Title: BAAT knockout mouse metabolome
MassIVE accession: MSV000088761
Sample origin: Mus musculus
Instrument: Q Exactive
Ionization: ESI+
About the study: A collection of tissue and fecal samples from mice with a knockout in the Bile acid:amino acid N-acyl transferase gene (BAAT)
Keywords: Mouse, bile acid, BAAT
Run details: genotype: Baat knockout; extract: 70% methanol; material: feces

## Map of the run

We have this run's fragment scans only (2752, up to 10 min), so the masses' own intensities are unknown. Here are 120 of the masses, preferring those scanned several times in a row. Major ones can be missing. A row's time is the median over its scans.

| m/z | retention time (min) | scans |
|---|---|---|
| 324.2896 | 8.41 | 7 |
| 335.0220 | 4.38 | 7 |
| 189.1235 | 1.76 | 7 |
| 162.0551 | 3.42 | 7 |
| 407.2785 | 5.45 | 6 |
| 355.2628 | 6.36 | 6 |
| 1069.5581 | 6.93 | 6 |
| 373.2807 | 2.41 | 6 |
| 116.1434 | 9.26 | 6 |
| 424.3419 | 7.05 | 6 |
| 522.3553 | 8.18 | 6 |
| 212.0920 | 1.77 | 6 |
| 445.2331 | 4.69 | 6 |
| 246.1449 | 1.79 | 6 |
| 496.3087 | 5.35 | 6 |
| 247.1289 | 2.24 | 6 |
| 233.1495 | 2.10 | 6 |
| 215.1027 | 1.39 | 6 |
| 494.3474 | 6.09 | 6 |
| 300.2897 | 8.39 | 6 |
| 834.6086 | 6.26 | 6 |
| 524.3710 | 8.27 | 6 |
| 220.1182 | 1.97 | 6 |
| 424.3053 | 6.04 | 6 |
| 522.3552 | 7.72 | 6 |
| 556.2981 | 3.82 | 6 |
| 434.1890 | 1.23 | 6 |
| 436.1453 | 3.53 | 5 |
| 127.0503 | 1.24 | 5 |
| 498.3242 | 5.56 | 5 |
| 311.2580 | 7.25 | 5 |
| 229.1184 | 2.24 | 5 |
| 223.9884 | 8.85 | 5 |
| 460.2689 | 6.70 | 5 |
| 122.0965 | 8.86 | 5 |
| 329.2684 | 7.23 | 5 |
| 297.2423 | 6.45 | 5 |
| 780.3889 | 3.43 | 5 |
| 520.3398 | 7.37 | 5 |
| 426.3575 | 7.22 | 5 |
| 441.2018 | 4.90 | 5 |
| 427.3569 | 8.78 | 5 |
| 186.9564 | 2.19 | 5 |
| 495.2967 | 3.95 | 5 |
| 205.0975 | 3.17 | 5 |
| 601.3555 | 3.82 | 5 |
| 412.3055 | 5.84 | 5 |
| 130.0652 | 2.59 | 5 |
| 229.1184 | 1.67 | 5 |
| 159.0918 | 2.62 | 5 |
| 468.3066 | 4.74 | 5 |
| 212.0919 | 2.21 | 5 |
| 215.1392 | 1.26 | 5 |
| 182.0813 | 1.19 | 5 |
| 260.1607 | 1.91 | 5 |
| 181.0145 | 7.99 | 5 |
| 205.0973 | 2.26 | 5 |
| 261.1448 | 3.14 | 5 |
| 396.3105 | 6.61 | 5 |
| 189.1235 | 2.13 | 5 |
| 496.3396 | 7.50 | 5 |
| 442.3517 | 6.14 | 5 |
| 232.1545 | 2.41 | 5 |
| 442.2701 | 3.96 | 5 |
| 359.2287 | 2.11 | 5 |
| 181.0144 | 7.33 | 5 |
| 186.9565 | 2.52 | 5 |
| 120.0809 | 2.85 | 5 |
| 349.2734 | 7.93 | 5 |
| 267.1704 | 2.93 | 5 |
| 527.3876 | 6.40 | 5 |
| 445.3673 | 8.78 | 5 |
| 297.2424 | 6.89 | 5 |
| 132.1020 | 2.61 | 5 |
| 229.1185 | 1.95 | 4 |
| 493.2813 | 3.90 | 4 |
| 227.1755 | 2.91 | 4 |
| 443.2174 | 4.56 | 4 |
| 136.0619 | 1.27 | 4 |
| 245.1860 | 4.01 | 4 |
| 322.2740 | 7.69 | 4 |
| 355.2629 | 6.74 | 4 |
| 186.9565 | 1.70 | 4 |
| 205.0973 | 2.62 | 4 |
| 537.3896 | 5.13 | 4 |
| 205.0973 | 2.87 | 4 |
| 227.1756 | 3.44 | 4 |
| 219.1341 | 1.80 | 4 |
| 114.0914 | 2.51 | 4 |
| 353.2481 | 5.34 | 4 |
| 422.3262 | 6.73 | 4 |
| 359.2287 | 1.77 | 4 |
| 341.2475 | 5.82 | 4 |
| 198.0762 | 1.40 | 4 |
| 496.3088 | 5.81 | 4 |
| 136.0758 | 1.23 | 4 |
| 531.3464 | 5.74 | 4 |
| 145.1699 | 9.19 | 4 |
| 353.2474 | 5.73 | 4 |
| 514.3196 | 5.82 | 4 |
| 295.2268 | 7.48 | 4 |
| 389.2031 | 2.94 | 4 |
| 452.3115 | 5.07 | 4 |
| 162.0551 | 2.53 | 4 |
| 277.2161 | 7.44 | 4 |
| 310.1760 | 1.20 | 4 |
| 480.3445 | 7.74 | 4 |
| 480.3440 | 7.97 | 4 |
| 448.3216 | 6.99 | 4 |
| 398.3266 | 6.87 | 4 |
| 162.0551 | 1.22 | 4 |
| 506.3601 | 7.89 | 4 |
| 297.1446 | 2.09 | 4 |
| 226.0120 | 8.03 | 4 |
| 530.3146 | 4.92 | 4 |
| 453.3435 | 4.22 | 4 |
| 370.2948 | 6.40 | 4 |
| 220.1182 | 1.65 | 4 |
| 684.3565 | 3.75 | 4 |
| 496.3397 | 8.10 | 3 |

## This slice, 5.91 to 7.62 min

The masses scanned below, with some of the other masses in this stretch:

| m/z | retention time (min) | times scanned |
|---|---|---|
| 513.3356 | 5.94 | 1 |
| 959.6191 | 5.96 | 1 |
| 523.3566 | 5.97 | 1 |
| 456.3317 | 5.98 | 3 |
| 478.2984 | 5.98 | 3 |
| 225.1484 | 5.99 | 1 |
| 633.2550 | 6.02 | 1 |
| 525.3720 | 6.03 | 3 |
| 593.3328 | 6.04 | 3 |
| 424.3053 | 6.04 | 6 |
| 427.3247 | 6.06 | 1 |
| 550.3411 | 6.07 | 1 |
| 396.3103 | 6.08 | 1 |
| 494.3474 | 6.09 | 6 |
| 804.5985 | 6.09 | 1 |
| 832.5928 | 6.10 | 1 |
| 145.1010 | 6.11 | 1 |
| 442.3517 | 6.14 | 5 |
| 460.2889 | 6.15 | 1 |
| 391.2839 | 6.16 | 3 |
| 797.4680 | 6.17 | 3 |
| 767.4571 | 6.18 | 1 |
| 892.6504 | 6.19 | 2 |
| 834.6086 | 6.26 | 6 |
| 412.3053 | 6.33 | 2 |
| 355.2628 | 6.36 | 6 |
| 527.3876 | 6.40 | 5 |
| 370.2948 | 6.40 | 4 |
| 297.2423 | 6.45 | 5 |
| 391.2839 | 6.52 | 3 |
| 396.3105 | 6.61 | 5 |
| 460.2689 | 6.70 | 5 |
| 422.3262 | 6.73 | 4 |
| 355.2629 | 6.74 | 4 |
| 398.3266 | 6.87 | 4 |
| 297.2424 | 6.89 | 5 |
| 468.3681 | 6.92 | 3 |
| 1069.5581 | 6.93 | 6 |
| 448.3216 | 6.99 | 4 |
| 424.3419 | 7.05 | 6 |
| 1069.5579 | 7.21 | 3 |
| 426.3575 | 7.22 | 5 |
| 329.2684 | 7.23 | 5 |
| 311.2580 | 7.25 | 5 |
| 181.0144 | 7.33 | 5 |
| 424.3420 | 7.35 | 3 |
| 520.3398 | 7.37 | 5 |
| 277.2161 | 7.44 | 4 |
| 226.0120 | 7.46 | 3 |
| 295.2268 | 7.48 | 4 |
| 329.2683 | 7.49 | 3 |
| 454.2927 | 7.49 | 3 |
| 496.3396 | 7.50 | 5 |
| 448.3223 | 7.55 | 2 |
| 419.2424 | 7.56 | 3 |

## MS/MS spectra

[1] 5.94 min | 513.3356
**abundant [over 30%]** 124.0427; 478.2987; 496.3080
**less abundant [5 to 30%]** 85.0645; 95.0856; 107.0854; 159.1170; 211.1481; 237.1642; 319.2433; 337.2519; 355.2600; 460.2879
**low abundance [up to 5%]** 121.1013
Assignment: Tentatively CC(CCC(=O)NCCS(C)(=O)=O)C1CCC2C3C(=O)CC4CC(O)CCC4(C)C3CCC12C (C27H45NO5S, [M+NH4]+). Class: Steroids and steroid derivatives.
Assigned peaks: 85.0645 = C5H9O+; 95.0856 = C7H11+; 107.0854 = C8H11+; 121.1013 = C9H13+; 124.0427 = C3H10NO2S+; 159.1170 = C12H15+; 211.1481 = C16H19+; 237.1642 = C18H21+; 355.2600 = C19H35N2O4+ loss of C8H14OS; 460.2879 = C27H42NO3S+ loss of 2 H2O + NH3; 478.2987 = C27H44NO4S+ loss of H2O + NH3; 496.3080 = C27H46NO5S+ loss of NH3
Structure candidates for C27H45NO5S [M+NH4]+, most likely first: CC(CCC(=O)NCCS(C)(=O)=O)C1CCC2C3C(=O)CC4CC(O)CCC4(C)C3CCC12C: 0.69; something else: 0.31

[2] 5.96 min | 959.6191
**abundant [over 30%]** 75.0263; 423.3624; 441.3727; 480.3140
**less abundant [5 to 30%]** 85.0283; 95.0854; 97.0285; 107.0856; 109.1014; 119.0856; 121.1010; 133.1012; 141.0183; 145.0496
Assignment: Tentative composition C54H91N2O8S2+. This scan alone may not settle the call.
Assigned peaks: 75.0263 = C3H7S+; 85.0283 = C4H5O2+; 95.0854 = C7H11+; 97.0285 = C5H5O2+; 107.0856 = C8H11+; 109.1014 = C8H13+; 119.0856 = C9H11+; 121.1010 = C9H13+; 133.1012 = C10H13+; 141.0183 = C6H5O4+; 145.0496 = C6H9O4+; 423.3624 = C30H47O+; 441.3727 = C30H49O2+; 480.3140 = C27H46NO4S+

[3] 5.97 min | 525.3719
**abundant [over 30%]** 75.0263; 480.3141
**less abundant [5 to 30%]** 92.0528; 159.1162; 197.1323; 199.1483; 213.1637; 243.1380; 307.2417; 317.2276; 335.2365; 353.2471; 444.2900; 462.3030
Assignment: Neutral losses: C2H7N to 480.3141. Candidate ion formulas, none certain: C29H53N2O4S+, score 0.72. If C29H53N2O4S+: peaks explained: 480.3141 C27H46NO4S+, 462.3030 C27H44NO3S+, 353.2471 C16H37N2O4S+, 335.2365 C16H35N2O3S+, 307.2417 C15H35N2O2S+, 243.1380 C16H19O2+, 213.1637 C16H21+, 199.1483 C15H19+, 197.1323 C15H17+, 159.1162 C12H15+, 92.0528 C3H10NS+, 75.0263 C3H7S+. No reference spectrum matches.

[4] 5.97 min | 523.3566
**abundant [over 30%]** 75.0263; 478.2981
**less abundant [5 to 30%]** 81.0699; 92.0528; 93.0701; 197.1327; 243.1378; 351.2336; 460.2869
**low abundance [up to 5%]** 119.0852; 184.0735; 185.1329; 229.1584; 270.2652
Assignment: Tentative composition C29H51N2O4S+. Another ion of the same compound would help confirm this.
Assigned peaks: 75.0263 = C3H7S+; 81.0699 = C6H9+; 92.0528 = C3H10NS+; 93.0701 = C7H9+; 119.0852 = C9H11+; 185.1329 = C14H17+; 197.1327 = C15H17+; 229.1584 = C16H21O+; 243.1378 = C16H19O2+; 460.2869 = C27H42NO3S+; 478.2981 = C27H44NO4S+ loss of C2H7N

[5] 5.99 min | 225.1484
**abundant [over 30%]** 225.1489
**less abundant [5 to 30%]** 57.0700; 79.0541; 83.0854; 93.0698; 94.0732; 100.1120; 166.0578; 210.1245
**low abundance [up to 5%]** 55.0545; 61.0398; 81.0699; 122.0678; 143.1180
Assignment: Ion C13H21O3+, likely [M+H]+ of C13H20O3; structure open.

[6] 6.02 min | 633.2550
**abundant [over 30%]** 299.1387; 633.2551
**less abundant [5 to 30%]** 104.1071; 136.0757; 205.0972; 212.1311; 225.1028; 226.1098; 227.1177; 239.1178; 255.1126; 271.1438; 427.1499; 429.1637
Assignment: Tentative composition C33H37N4O9+. This spectrum alone may not be enough to confirm it.
Assigned peaks: 104.1071 = C5H14NO+; 136.0757 = C8H10NO+; 205.0972 = C11H13N2O2+; 225.1028 = C14H13N2O+; 227.1177 = C14H15N2O+; 239.1178 = C15H15N2O+; 255.1126 = C15H15N2O2+; 271.1438 = C16H19N2O2+; 299.1387 = C17H19N2O3+; 427.1499 = C22H23N2O7+; 633.2551 = precursor

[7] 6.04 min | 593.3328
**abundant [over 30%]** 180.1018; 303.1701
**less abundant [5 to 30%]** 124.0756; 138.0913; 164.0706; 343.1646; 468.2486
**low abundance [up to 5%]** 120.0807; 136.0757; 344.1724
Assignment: Likely Urobilinogen, CCC1=C(C)C(Cc2[nH]c(Cc3[nH]c(CC4NC(=O)C(C)=C4CC)c(C)c3CCC(=O)O)c(CCC(=O)O)c2C)NC1=O (C33H44N4O6, [M+H]+). Class: Tetrapyrroles and derivatives.
Assigned peaks: 120.0807 = C8H10N+; 124.0756 = C7H10NO+; 136.0757 = C8H10NO+; 138.0913 = C8H12NO+; 164.0706 = C9H10NO2+; 180.1018 = C10H14NO2+; 303.1701 = C17H23N2O3+; 343.1646 = C19H23N2O4+; 468.2486 = C26H34N3O5+ loss of C7H11NO
Structure candidates for C33H44N4O6 [M+H]+, most likely first: Urobilinogen, CCC1=C(C)C(Cc2[nH]c(Cc3[nH]c(CC4NC(=O)C(C)=C4CC)c(C)c3CCC(=O)O)c(CCC(=O)O)c2C)NC1=O: 0.71; CCC1=C(C)C(Cc2[nH]c(Cc3[nH]c(CC4NC(=O)C(CC)=C4C)c(C)c3CCC(=O)O)c(CCC(=O)O)c2C)NC1=O: 0.06; something else: 0.23

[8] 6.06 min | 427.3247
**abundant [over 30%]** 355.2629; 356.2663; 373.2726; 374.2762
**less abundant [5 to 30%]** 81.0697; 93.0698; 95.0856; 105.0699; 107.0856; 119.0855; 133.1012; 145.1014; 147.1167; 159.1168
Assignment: Ion formula C24H44NO5+; adduct and structure open. Class: Steroids and steroid derivatives. The selected precursor is its M+1 isotope peak.

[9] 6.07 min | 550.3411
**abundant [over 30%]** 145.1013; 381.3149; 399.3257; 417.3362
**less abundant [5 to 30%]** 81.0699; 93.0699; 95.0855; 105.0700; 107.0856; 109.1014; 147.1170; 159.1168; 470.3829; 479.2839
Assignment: Ion formula C27H52NO8S+; adduct and structure open. Class: Steroids and steroid derivatives.
Assigned peaks: 81.0699 = C6H9+; 93.0699 = C7H9+; 95.0855 = C7H11+; 105.0700 = C8H9+; 107.0856 = C8H11+; 109.1014 = C8H13+; 145.1013 = C11H13+; 147.1170 = C11H15+; 159.1168 = C12H15+; 470.3829 = C27H52NO5+ loss of SO3; 479.2839 = C27H43O5S+

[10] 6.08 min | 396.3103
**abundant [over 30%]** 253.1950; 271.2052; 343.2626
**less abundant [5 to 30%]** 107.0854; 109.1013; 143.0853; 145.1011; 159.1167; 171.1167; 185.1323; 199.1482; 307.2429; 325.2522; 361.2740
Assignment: Ion C23H42NO4+, likely [M+NH4]+ of C23H38O4; structure open. Much of the strong signal is not assigned to this ion.

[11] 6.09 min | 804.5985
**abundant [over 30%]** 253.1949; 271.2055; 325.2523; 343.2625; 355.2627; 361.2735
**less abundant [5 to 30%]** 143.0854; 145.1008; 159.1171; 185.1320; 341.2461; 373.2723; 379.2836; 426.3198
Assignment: Small ions: 159.1171 C12H15+, 145.1008 C11H13+, 143.0854 C11H11+. Formula: undetermined. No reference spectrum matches.

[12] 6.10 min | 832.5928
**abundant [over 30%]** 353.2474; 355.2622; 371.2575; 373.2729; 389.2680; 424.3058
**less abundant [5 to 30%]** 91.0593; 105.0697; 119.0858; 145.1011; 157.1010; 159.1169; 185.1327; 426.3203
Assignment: Tentative composition C48H82NO10+. Class: Steroids and steroid derivatives.
Assigned peaks: 105.0697 = C8H9+; 119.0858 = C9H11+; 145.1011 = C11H13+; 157.1010 = C12H13+; 159.1169 = C12H15+; 185.1327 = C14H17+; 353.2474 = C24H33O2+; 355.2622 = C24H35O2+; 371.2575 = C24H35O3+; 373.2729 = C24H37O3+; 389.2680 = C24H37O4+; 424.3058 = C24H42NO5+; 426.3203 = C24H44NO5+

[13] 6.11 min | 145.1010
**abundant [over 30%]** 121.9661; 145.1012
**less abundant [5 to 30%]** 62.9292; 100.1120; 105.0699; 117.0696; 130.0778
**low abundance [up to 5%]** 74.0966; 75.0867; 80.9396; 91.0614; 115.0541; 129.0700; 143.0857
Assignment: Ion formula C11H13+; adduct and structure open. Possibly formed in the source.

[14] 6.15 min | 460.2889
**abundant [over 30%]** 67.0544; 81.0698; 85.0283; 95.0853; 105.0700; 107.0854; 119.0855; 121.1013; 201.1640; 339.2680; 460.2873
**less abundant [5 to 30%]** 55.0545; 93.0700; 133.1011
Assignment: [M+H-2H2O]+ of C27H45NO5S; probably Cys-UDCA, CC(CCC(=O)NC(CS)C(=O)O)C1CCC2C3C(O)CC4CC(O)CCC4(C)C3CCC12C or a near isomer. Class: Steroids and steroid derivatives.
Assigned peaks: 55.0545 = C4H7+; 67.0544 = C5H7+; 81.0698 = C6H9+; 85.0283 = C4H5O2+; 93.0700 = C7H9+; 95.0853 = C7H11+; 105.0700 = C8H9+; 107.0854 = C8H11+; 119.0855 = C9H11+; 121.1013 = C9H13+; 133.1011 = C10H13+; 201.1640 = C15H21+; 339.2680 = C24H35O+ loss of C3H7NO2S; 460.2873 = precursor
Structure candidates for C27H45NO5S [M+H-2H2O]+, most likely first: Cys-UDCA, CC(CCC(=O)NC(CS)C(=O)O)C1CCC2C3C(O)CC4CC(O)CCC4(C)C3CCC12C: 0.27; CC(CCC(=O)N1CC(S(=O)(=O)O)C1)C1CCC2C3CCC4CC(O)CCC4(C)C3CCC12C: 0.08; Cys-HDCA, CC(CCC(=O)NC(CS)C(=O)O)C1CCC2C3CC(O)C4CC(O)CCC4(C)C3CCC12C (in silico): 0.03; something else: 0.62

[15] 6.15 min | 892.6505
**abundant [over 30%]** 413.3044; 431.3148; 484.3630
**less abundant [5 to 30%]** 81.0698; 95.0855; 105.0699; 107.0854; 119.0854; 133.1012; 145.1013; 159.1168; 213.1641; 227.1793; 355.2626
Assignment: Small ions: 159.1168 C12H15+, 145.1013 C11H13+, 133.1012 C10H13+, 119.0854 C9H11+, 107.0854 C8H11+, 105.0699 C8H9+, 95.0855 C7H11+, 81.0698 C6H9+. Formula: undetermined. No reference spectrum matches.

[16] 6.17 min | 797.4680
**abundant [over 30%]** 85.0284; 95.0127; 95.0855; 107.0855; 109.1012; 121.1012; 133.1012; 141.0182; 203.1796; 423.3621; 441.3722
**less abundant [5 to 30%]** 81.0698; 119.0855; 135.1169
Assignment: Tentatively Soyasaponin III, CC1(C)CC(O)C2(C)CCC3(C)C(=CCC4C5(C)CCC(OC6OC(C(=O)O)C(O)C(O)C6OC6OC(CO)C(O)C(O)C6O)C(C)(CO)C5CCC43C)C2C1 or a related isomer (C42H68O14, [M+H]+).
Assigned peaks: 81.0698 = C6H9+; 85.0284 = C4H5O2+; 95.0127 = C5H3O2+; 95.0855 = C7H11+; 107.0855 = C8H11+; 109.1012 = C8H13+; 119.0855 = C9H11+; 121.1012 = C9H13+; 133.1012 = C10H13+; 135.1169 = C10H15+; 141.0182 = C6H5O4+; 203.1796 = C15H23+; 423.3621 = C30H47O+; 441.3722 = C30H49O2+
Structure candidates for C42H68O14 [M+H]+, most likely first: Soyasaponin III, CC1(C)CC(O)C2(C)CCC3(C)C(=CCC4C5(C)CCC(OC6OC(C(=O)O)C(O)C(O)C6OC6OC(CO)C(O)C(O)C6O)C(C)(CO)C5CCC43C)C2C1: 0.29; something else: 0.71

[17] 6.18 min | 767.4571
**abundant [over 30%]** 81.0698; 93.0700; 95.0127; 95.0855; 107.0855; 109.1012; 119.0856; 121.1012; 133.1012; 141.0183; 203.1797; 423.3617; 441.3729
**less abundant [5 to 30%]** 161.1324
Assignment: [M+H]+ of C41H66O13; probably Soyasaponin IV, CC1(C)CC(O)C2(C)CCC3(C)C(=CCC4C5(C)CCC(OC6OC(C(=O)O)C(O)C(O)C6OC6OCC(O)C(O)C6O)C(C)(CO)C5CCC43C)C2C1 or a near isomer. Class: Prenol lipids.
Assigned peaks: 81.0698 = C6H9+; 93.0700 = C7H9+; 95.0127 = C5H3O2+; 95.0855 = C7H11+; 107.0855 = C8H11+; 109.1012 = C8H13+; 119.0856 = C9H11+; 121.1012 = C9H13+; 133.1012 = C10H13+; 141.0183 = C6H5O4+; 161.1324 = C12H17+; 203.1797 = C15H23+; 423.3617 = C30H47O+; 441.3729 = C30H49O2+
Structure candidates for C41H66O13 [M+H]+, most likely first: Soyasaponin IV, CC1(C)CC(O)C2(C)CCC3(C)C(=CCC4C5(C)CCC(OC6OC(C(=O)O)C(O)C(O)C6OC6OCC(O)C(O)C6O)C(C)(CO)C5CCC43C)C2C1: 0.18; something else: 0.82

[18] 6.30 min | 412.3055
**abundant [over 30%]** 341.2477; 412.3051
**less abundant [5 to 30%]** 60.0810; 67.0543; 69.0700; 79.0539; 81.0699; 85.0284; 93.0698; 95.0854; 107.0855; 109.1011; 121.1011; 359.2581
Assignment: Tentative composition C23H42NO5+. This scan alone may not settle the call.
Assigned peaks: 60.0810 = C3H10N+; 67.0543 = C5H7+; 69.0700 = C5H9+; 79.0539 = C6H7+; 81.0699 = C6H9+; 85.0284 = C4H5O2+; 93.0698 = C7H9+; 95.0854 = C7H11+; 107.0855 = C8H11+; 109.1011 = C8H13+; 121.1011 = C9H13+; 341.2477 = C23H33O2+; 359.2581 = C23H35O3+ loss of 2 H2O + NH3; 412.3051 = precursor

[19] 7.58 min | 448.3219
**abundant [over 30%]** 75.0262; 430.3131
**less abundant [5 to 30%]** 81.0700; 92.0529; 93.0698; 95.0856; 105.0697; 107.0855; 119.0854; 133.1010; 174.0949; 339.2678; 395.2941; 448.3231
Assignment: Tentative composition C27H46NO2S+.
Assigned peaks: 75.0262 = C3H7S+; 81.0700 = C6H9+; 92.0529 = C3H10NS+; 93.0698 = C7H9+; 95.0856 = C7H11+; 105.0697 = C8H9+; 107.0855 = C8H11+; 119.0854 = C9H11+; 133.1010 = C10H13+; 174.0949 = C8H16NOS+; 339.2678 = C24H35O+; 430.3131 = C27H44NOS+ loss of H2O; 448.3231 = precursor

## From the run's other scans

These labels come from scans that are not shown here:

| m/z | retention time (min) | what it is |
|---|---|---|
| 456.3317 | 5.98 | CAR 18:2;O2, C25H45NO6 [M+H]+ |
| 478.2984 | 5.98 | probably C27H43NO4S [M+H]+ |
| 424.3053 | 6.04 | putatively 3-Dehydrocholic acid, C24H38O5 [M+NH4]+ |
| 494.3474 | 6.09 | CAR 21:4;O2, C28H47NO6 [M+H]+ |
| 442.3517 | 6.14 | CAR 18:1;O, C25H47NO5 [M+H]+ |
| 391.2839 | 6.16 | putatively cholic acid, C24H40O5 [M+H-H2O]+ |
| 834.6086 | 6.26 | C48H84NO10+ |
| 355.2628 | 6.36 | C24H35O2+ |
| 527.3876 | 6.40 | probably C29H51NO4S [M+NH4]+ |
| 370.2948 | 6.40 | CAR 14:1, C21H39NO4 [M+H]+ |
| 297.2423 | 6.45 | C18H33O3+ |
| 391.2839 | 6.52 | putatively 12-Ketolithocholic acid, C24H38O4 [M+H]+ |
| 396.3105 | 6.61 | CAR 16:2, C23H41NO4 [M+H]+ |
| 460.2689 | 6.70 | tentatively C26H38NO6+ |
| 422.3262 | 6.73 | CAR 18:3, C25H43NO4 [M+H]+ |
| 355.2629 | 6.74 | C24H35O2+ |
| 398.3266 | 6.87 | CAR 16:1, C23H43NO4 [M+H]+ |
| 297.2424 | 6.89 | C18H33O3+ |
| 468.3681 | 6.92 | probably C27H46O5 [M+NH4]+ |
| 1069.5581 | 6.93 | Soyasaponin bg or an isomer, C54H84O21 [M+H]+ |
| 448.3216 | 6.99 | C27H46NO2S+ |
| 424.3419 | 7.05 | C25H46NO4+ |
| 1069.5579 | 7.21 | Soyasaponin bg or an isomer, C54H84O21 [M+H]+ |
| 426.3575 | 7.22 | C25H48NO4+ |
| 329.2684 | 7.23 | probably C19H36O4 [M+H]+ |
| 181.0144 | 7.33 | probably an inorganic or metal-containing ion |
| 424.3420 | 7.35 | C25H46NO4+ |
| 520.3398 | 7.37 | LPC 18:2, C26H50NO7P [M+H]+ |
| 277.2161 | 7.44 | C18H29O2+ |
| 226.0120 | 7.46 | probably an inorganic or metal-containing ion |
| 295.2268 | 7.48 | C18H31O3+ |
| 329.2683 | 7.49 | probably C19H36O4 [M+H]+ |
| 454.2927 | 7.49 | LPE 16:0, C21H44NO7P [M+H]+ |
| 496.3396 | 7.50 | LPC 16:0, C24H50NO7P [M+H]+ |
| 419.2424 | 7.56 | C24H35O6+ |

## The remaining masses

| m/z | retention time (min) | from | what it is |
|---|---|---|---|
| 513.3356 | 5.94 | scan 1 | tentatively CC(CCC(=O)NCCS(C)(=O)=O)C1CCC2C3C(=O)CC4CC(O)CCC4(C)C3CCC12C, C27H45NO5S [M+NH4]+ |
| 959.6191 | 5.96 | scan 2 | tentatively C54H91N2O8S2+ |
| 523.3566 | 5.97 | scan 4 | tentatively C29H51N2O4S+ |
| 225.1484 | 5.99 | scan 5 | probably C13H20O3 [M+H]+ |
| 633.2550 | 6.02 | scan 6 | tentatively C33H37N4O9+ |
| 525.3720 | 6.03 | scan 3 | not assigned |
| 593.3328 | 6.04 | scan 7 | likely Urobilinogen, C33H44N4O6 [M+H]+ |
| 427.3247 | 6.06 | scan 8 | perhaps an isotope peak of C24H44NO5+ |
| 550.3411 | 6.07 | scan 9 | C27H52NO8S+ |
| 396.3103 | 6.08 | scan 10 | probably C23H38O4 [M+NH4]+ (the spectrum may be mixed) |
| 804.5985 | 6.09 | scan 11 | not assigned |
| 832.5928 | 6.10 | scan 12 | tentatively C48H82NO10+ |
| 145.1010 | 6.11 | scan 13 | probably C11H13+ |
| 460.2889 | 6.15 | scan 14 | likely Cys-UDCA or an isomer, C27H45NO5S [M+H-2H2O]+ |
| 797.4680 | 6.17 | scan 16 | tentatively Soyasaponin III or an isomer, C42H68O14 [M+H]+ |
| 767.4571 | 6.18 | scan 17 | likely Soyasaponin IV or an isomer, C41H66O13 [M+H]+ |
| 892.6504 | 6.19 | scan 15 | not assigned |
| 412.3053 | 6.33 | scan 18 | tentatively C23H42NO5+ |
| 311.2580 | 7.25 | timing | probably [M+H-H2O]+ of the molecule that gives 329.2684 (C19H36O4) |
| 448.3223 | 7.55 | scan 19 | tentatively C27H46NO2S+ |

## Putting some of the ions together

- At 7.23 min, 2 masses probably come from one molecule, C19H36O4: 329.2684 [M+H]+ and 311.2580 [M+H-H2O]+.